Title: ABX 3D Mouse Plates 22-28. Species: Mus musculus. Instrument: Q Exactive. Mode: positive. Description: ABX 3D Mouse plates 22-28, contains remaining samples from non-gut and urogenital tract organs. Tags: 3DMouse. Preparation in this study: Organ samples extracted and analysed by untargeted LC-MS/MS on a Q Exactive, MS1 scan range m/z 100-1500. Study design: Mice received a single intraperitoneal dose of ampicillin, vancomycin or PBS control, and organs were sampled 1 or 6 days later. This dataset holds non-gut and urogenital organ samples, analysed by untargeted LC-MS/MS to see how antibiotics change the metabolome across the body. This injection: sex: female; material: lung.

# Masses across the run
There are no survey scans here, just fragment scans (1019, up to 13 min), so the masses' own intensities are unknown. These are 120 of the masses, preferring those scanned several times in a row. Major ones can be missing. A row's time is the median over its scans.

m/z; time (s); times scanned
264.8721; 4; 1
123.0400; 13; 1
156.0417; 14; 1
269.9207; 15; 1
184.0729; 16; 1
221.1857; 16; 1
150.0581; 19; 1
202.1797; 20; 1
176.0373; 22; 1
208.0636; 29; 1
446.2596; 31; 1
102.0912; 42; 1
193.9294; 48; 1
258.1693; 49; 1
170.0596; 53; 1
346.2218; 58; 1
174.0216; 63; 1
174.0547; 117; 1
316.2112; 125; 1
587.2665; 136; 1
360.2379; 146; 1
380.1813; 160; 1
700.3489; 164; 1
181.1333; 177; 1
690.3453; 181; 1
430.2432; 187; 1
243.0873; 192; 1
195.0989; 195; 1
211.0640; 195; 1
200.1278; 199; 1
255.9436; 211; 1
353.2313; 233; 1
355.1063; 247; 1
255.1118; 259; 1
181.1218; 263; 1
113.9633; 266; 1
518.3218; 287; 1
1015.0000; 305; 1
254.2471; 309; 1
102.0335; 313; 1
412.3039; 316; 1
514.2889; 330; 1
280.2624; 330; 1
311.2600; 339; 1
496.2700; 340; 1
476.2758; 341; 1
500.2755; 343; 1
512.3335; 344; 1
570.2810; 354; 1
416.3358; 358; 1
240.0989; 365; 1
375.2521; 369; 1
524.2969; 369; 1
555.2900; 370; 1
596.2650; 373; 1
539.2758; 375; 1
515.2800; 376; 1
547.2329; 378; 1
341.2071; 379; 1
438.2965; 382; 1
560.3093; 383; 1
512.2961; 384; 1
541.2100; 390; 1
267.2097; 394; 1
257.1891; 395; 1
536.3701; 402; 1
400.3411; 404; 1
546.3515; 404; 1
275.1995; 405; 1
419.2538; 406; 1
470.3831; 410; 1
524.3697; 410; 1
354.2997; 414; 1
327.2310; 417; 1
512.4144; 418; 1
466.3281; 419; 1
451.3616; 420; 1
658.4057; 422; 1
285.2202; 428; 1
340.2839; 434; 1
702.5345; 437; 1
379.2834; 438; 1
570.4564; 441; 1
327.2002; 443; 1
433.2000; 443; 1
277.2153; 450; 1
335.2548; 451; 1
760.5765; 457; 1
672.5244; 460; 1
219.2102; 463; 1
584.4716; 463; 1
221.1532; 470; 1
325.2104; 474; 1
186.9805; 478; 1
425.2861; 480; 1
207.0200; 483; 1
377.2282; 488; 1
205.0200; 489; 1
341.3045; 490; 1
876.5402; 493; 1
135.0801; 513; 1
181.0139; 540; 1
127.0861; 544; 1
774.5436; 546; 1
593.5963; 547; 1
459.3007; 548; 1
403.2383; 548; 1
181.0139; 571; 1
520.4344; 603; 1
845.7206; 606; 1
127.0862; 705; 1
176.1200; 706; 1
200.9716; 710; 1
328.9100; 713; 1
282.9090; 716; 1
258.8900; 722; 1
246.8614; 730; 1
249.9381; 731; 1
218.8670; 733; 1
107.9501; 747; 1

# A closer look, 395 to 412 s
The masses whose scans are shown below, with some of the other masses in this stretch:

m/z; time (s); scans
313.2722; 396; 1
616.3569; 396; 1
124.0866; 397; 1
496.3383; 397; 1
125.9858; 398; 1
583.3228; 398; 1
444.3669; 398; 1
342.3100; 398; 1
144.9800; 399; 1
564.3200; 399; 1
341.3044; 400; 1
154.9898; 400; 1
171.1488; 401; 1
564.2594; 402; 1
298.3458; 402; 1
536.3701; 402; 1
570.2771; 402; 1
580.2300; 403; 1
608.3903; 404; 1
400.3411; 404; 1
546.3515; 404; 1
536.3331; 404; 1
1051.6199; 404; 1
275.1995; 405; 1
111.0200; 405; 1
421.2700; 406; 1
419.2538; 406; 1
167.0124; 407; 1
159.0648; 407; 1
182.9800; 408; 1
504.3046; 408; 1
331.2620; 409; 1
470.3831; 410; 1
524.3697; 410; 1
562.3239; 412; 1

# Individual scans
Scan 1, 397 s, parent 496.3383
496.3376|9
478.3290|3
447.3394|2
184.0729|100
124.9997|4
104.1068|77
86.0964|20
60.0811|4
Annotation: LPC 16:0, C24H50NO7P, [M+H]+; lysophosphatidylcholine by its class-specific fragments.
Peak assignments: m/z 60.0811 C3H10N+; m/z 86.0964 C5H12N+; m/z 104.1068 C5H14NO+; m/z 184.0729 C5H15NO4P+; m/z 496.3376 C24H51NO7P+ precursor

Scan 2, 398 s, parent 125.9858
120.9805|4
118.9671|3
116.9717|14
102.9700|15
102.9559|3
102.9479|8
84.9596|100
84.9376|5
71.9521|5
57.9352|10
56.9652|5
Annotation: Likely inorganic or metal-containing ion. Confidence 0.80.

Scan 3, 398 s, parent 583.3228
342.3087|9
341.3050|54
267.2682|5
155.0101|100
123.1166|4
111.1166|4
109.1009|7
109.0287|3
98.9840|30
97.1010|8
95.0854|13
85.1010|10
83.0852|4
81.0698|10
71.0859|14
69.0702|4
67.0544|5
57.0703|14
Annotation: Probably LPI 18:0, C27H53O12P, as [M+H-H2O]+. Confidence 0.84.
Peak assignments: m/z 57.0703 C4H9+; m/z 67.0544 C5H7+; m/z 71.0859 C5H11+; m/z 81.0698 C6H9+; m/z 85.1010 C6H13+; m/z 95.0854 C7H11+; m/z 97.1010 C7H13+; m/z 98.9840 H4O4P+; m/z 109.1009 C8H13+; m/z 111.1166 C8H15+; m/z 155.0101 C3H8O5P+; m/z 267.2682 C18H35O+; m/z 341.3050 C21H41O3+

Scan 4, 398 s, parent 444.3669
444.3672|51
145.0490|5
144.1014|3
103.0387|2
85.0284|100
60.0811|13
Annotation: CAR 18:0;O, C25H49NO5, [M+H]+; acylcarnitine by its class-specific fragments.
Peak assignments: m/z 60.0811 C3H10N+; m/z 85.0284 C4H5O2+; m/z 145.0490 C6H9O4+; m/z 444.3672 C25H50NO5+ precursor

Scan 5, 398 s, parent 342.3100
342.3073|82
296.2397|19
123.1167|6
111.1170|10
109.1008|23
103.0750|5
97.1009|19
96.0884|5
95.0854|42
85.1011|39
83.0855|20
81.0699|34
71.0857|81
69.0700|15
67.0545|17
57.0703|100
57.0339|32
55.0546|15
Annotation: By mass alone: 123.1167 C9H15+, 111.1170 C8H15+, 109.1008 C8H13+, 97.1009 C7H13+, 95.0854 C7H11+, 85.1011 C6H13+, 83.0855 C6H11+, 81.0699 C6H9+, 71.0857 C5H11+, 69.0700 C5H9+, 67.0545 C5H7+, 57.0703 C4H9+, 57.0339 C3H5O+, 55.0546 C4H7+. Formula candidates: C19H40N3O2+, score 0.29. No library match.

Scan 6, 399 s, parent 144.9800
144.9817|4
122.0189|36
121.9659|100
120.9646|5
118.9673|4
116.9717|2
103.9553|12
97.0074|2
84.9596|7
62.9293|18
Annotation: Likely inorganic or metal-containing ion. Confidence 0.80.

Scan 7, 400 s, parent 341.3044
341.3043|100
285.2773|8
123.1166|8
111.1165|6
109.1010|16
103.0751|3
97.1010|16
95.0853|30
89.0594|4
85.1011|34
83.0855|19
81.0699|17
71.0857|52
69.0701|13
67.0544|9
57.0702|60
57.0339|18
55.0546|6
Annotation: The ion is C21H41O3+. Confidence 1.00. Class: Glycerolipids.
Peak assignments: m/z 55.0546 C4H7+; m/z 57.0339 C3H5O+; m/z 57.0702 C4H9+; m/z 67.0544 C5H7+; m/z 69.0701 C5H9+; m/z 71.0857 C5H11+; m/z 81.0699 C6H9+; m/z 83.0855 C6H11+; m/z 85.1011 C6H13+; m/z 95.0853 C7H11+; m/z 97.1010 C7H13+; m/z 103.0751 C5H11O2+; m/z 109.1010 C8H13+; m/z 111.1165 C8H15+; m/z 123.1166 C9H15+; m/z 285.2773 C18H37O2+ (loss of C3H4O); m/z 341.3043 C21H41O3+ precursor

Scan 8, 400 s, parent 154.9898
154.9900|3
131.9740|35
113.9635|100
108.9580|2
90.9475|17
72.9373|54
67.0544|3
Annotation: Likely inorganic or metal-containing ion. Confidence 0.80.

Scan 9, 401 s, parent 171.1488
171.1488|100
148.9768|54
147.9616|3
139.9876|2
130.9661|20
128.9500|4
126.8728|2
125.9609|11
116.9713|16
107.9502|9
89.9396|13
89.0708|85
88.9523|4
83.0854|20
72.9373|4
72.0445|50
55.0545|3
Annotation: Tentatively 3-Cyclohexyl-1,1-dimethylurea, CN(C)C(=O)NC1CCCCC1 (C9H18N2O, [M+H]+). Confidence 0.59.
Chance of each structure for C9H18N2O [M+H]+: 3-Cyclohexyl-1,1-dimethylurea, CN(C)C(=O)NC1CCCCC1 (0.59); not listed (0.41)
Peak assignments: m/z 72.0445 C3H6NO+ (loss of C6H13N); m/z 83.0854 C6H11+ (loss of C3H8N2O); m/z 89.0708 C3H9N2O+ (loss of C6H10); m/z 171.1488 C9H19N2O+ precursor

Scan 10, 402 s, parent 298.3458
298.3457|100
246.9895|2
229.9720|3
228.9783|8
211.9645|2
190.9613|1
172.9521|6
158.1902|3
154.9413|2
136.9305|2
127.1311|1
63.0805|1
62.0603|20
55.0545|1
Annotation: Ion formula probably C20H44N+. This scan alone may not settle the call.

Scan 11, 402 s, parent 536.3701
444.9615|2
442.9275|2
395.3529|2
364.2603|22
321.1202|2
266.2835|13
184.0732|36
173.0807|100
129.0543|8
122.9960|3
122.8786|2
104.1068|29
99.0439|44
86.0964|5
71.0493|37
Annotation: LPC 19:1, C27H54NO7P, [M+H]+; lysophosphatidylcholine by its class-specific fragments.
Peak assignments: m/z 71.0493 C4H7O+; m/z 86.0964 C5H12N+; m/z 99.0439 C5H7O2+; m/z 104.1068 C5H14NO+; m/z 129.0543 C6H9O3+; m/z 173.0807 C8H13O4+; m/z 184.0732 C5H15NO4P+; m/z 266.2835 C18H36N+; m/z 364.2603 C18H39NO4P+

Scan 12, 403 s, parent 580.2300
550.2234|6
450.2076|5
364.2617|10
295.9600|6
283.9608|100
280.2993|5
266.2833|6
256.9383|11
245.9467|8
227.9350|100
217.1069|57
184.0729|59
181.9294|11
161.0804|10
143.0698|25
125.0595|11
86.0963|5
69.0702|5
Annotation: By mass alone: 143.0698 C7H11O3+, 125.0595 C7H9O2+, 86.0963 C5H12N+. Formula: undetermined. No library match.

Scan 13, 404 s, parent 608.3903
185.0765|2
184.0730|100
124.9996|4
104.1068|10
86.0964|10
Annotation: A weak lead: PC 22:1;O, C30H58NO9P, [M+H]+. Confidence 0.79.
Peak assignments: m/z 86.0964 C5H12N+; m/z 104.1068 C5H14NO+; m/z 184.0730 C5H15NO4P+

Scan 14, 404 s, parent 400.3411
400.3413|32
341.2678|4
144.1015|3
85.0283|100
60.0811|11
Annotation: The ion is C23H46NO4+. Confidence 1.00. Class: Fatty Acyls.
Peak assignments: m/z 60.0811 C3H10N+; m/z 85.0283 C4H5O2+; m/z 341.2678 C20H37O4+ (loss of C3H9N); m/z 400.3413 C23H46NO4+ precursor

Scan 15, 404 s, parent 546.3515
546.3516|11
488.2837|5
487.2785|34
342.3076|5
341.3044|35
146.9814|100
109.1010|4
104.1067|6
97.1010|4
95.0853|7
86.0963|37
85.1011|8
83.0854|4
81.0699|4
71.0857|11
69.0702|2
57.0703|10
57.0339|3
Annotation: Ion C26H54NNaO7P+, likely [M+Na]+ of C26H54NO7P; structure open. Confidence 1.00. Class: Glycerophospholipids.
Peak assignments: m/z 57.0703 C4H9+; m/z 71.0857 C5H11+; m/z 81.0699 C6H9+; m/z 85.1011 C6H13+; m/z 86.0963 C5H12N+; m/z 95.0853 C7H11+; m/z 97.1010 C7H13+; m/z 104.1067 C5H14NO+; m/z 146.9814 C2H5NaO4P+; m/z 341.3044 C21H41O3+; m/z 487.2785 C23H45NaO7P+ (loss of C3H9N); m/z 546.3516 C26H54NNaO7P+ precursor

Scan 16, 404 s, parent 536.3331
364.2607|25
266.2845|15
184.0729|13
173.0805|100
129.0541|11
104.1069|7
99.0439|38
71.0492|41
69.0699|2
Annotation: The ion is C26H51NO8P+. Confidence 0.98. Class: Glycerophospholipids.
Peak assignments: m/z 71.0492 C4H7O+; m/z 99.0439 C5H7O2+; m/z 104.1069 C5H14NO+; m/z 129.0541 C6H9O3+; m/z 173.0805 C8H13O4+; m/z 184.0729 C5H15NO4P+; m/z 266.2845 C18H36N+; m/z 364.2607 C18H39NO4P+

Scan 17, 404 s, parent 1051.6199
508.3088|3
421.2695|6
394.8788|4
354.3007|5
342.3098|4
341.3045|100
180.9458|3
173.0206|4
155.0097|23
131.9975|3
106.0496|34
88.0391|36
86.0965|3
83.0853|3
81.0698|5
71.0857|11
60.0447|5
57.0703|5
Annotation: The ion is C48H97N2O18P2+. Confidence 0.96. Class: Glycerophospholipids.
Peak assignments: m/z 57.0703 C4H9+; m/z 60.0447 C2H6NO+; m/z 71.0857 C5H11+; m/z 81.0698 C6H9+; m/z 88.0391 C3H6NO2+; m/z 106.0496 C3H8NO3+; m/z 155.0097 C3H8O5P+; m/z 173.0206 C3H10O6P+; m/z 341.3045 C21H41O3+; m/z 354.3007 C21H40NO3+

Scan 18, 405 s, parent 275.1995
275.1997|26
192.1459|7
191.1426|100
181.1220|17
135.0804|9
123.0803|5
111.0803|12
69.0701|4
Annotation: The ion is C18H27O2+. Confidence 0.99.
Peak assignments: m/z 111.0803 C7H11O+; m/z 123.0803 C8H11O+; m/z 135.0804 C9H11O+; m/z 181.1220 C11H17O2+ (loss of C7H10); m/z 191.1426 C13H19O+ (loss of C5H8O); m/z 275.1997 C18H27O2+ precursor

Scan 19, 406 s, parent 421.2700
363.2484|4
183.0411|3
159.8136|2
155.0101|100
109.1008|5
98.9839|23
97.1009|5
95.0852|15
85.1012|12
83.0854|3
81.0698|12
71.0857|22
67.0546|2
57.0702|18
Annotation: Ion formula probably C23H42KO4+. Another ion of the same compound would help confirm this. Confidence 0.89.
Peak assignments: m/z 57.0702 C4H9+; m/z 71.0857 C5H11+; m/z 81.0698 C6H9+; m/z 85.1012 C6H13+; m/z 95.0852 C7H11+; m/z 97.1009 C7H13+; m/z 98.9839 C2H4KO2+; m/z 109.1008 C8H13+; m/z 155.0101 C5H8KO3+

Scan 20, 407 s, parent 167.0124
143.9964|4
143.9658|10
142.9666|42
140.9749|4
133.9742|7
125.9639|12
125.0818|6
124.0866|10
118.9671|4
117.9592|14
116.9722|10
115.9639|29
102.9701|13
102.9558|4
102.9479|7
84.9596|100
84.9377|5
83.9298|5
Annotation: Likely inorganic or metal-containing ion. Confidence 0.80.

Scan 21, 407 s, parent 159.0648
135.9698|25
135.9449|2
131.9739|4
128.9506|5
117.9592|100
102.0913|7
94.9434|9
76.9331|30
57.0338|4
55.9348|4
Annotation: Likely inorganic or metal-containing ion. Confidence 0.80.

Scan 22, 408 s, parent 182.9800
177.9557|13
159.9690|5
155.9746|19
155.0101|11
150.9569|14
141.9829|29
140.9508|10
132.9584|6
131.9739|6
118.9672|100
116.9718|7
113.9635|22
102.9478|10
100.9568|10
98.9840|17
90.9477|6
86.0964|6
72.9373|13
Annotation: Likely inorganic or metal-containing ion. Confidence 0.80.

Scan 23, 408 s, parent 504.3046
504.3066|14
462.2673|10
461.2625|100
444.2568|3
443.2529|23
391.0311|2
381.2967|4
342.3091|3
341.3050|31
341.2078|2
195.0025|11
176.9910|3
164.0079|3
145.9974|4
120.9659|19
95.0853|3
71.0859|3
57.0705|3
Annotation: [M+Na]+ of LPE 18:0, C23H48NO7P; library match, given at the level the spectrum supports. The spectrum gives chain length, not branching or attachment site. (lysophosphatidylethanolamine).
Peak assignments: m/z 145.9974 C2H6NNaO3P+; m/z 164.0079 C2H8NNaO4P+; m/z 176.9910 C3H7NaO5P+; m/z 195.0025 C3H9NaO6P+; m/z 341.3050 C21H41O3+; m/z 381.2967 C21H42NaO4+; m/z 443.2529 C21H41NaO6P+ (loss of C2H7NO); m/z 461.2625 C21H43NaO7P+ (loss of C2H5N); m/z 504.3066 C23H48NNaO7P+ precursor

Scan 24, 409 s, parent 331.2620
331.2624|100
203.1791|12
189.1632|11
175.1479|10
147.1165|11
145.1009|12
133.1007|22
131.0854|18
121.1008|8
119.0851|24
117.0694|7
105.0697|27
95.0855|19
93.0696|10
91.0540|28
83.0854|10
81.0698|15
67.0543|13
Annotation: Ion C22H35O2+, likely [M+H]+ of C22H34O2; structure open. Confidence 0.80. Class: Fatty Acyls.
Peak assignments: m/z 67.0543 C5H7+; m/z 81.0698 C6H9+; m/z 83.0854 C6H11+; m/z 91.0540 C7H7+; m/z 93.0696 C7H9+; m/z 95.0855 C7H11+; m/z 105.0697 C8H9+; m/z 117.0694 C9H9+; m/z 119.0851 C9H11+; m/z 121.1008 C9H13+; m/z 131.0854 C10H11+; m/z 133.1007 C10H13+; m/z 145.1009 C11H13+; m/z 147.1165 C11H15+; m/z 175.1479 C13H19+; m/z 189.1632 C14H21+; m/z 203.1791 C15H23+; m/z 331.2624 C22H35O2+ precursor

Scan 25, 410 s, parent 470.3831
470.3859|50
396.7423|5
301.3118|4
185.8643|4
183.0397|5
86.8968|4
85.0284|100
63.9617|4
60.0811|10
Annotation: [M+H]+ of CAR 20:1;O, C27H51NO5 (rule-based lipid annotation).
Peak assignments: m/z 60.0811 C3H10N+; m/z 85.0284 C4H5O2+; m/z 470.3859 C27H52NO5+ precursor

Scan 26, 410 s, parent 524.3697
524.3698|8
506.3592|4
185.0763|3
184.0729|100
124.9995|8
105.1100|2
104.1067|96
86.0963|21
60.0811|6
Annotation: [M+H]+ of LPC 18:0, C26H54NO7P (rule-based lipid annotation). Branching and the place of the chain on the backbone are not determined.
Peak assignments: m/z 60.0811 C3H10N+; m/z 86.0963 C5H12N+; m/z 104.1067 C5H14NO+; m/z 124.9995 C2H6O4P+; m/z 184.0729 C5H15NO4P+; m/z 524.3698 C26H55NO7P+ precursor

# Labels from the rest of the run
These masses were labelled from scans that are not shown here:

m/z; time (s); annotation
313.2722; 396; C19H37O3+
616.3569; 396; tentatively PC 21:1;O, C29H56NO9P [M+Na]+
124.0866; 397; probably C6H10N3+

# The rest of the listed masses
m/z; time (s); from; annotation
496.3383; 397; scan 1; LPC 16:0, C24H50NO7P [M+H]+
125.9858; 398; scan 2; probably an inorganic or metal-containing ion
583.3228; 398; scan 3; likely LPI 18:0, C27H53O12P [M+H-H2O]+
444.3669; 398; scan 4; CAR 18:0;O, C25H49NO5 [M+H]+
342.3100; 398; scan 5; unassigned
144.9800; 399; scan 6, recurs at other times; probably an inorganic or metal-containing ion (perhaps background, or a peak's tail)
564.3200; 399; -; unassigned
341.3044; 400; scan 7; C21H41O3+
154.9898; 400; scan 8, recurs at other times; probably an inorganic or metal-containing ion (perhaps background, or a peak's tail)
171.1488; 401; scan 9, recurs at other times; tentatively 3-Cyclohexyl-1,1-dimethylurea, C9H18N2O [M+H]+ (perhaps background, or a peak's tail)
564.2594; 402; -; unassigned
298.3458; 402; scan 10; tentatively C20H44N+
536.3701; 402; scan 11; LPC 19:1, C27H54NO7P [M+H]+
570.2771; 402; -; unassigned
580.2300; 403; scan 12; unassigned
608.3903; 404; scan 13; tentatively PC 22:1;O, C30H58NO9P [M+H]+
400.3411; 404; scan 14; C23H46NO4+
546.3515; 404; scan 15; probably C26H54NO7P [M+Na]+
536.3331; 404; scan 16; C26H51NO8P+
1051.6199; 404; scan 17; C48H97N2O18P2+
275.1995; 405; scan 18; C18H27O2+
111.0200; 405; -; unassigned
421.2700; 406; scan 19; tentatively C23H42KO4+
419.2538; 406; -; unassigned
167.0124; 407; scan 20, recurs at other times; probably an inorganic or metal-containing ion (perhaps background, or a peak's tail)
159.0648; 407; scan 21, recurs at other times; probably an inorganic or metal-containing ion (perhaps background, or a peak's tail)
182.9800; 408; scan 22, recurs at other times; probably an inorganic or metal-containing ion (perhaps background, or a peak's tail)
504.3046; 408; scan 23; putatively LPE 18:0, C23H48NO7P [M+Na]+
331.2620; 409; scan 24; probably C22H34O2 [M+H]+
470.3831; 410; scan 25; CAR 20:1;O, C27H51NO5 [M+H]+
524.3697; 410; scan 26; LPC 18:0, C26H54NO7P [M+H]+
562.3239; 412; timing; probably [M+K]+ of the molecule that gives 524.3697 (LPC 18:0)

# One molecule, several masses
- At 410 s, 2 masses probably come from one molecule, LPC 18:0 (C26H54NO7P): 524.3697 [M+H]+ and 562.3239 [M+K]+.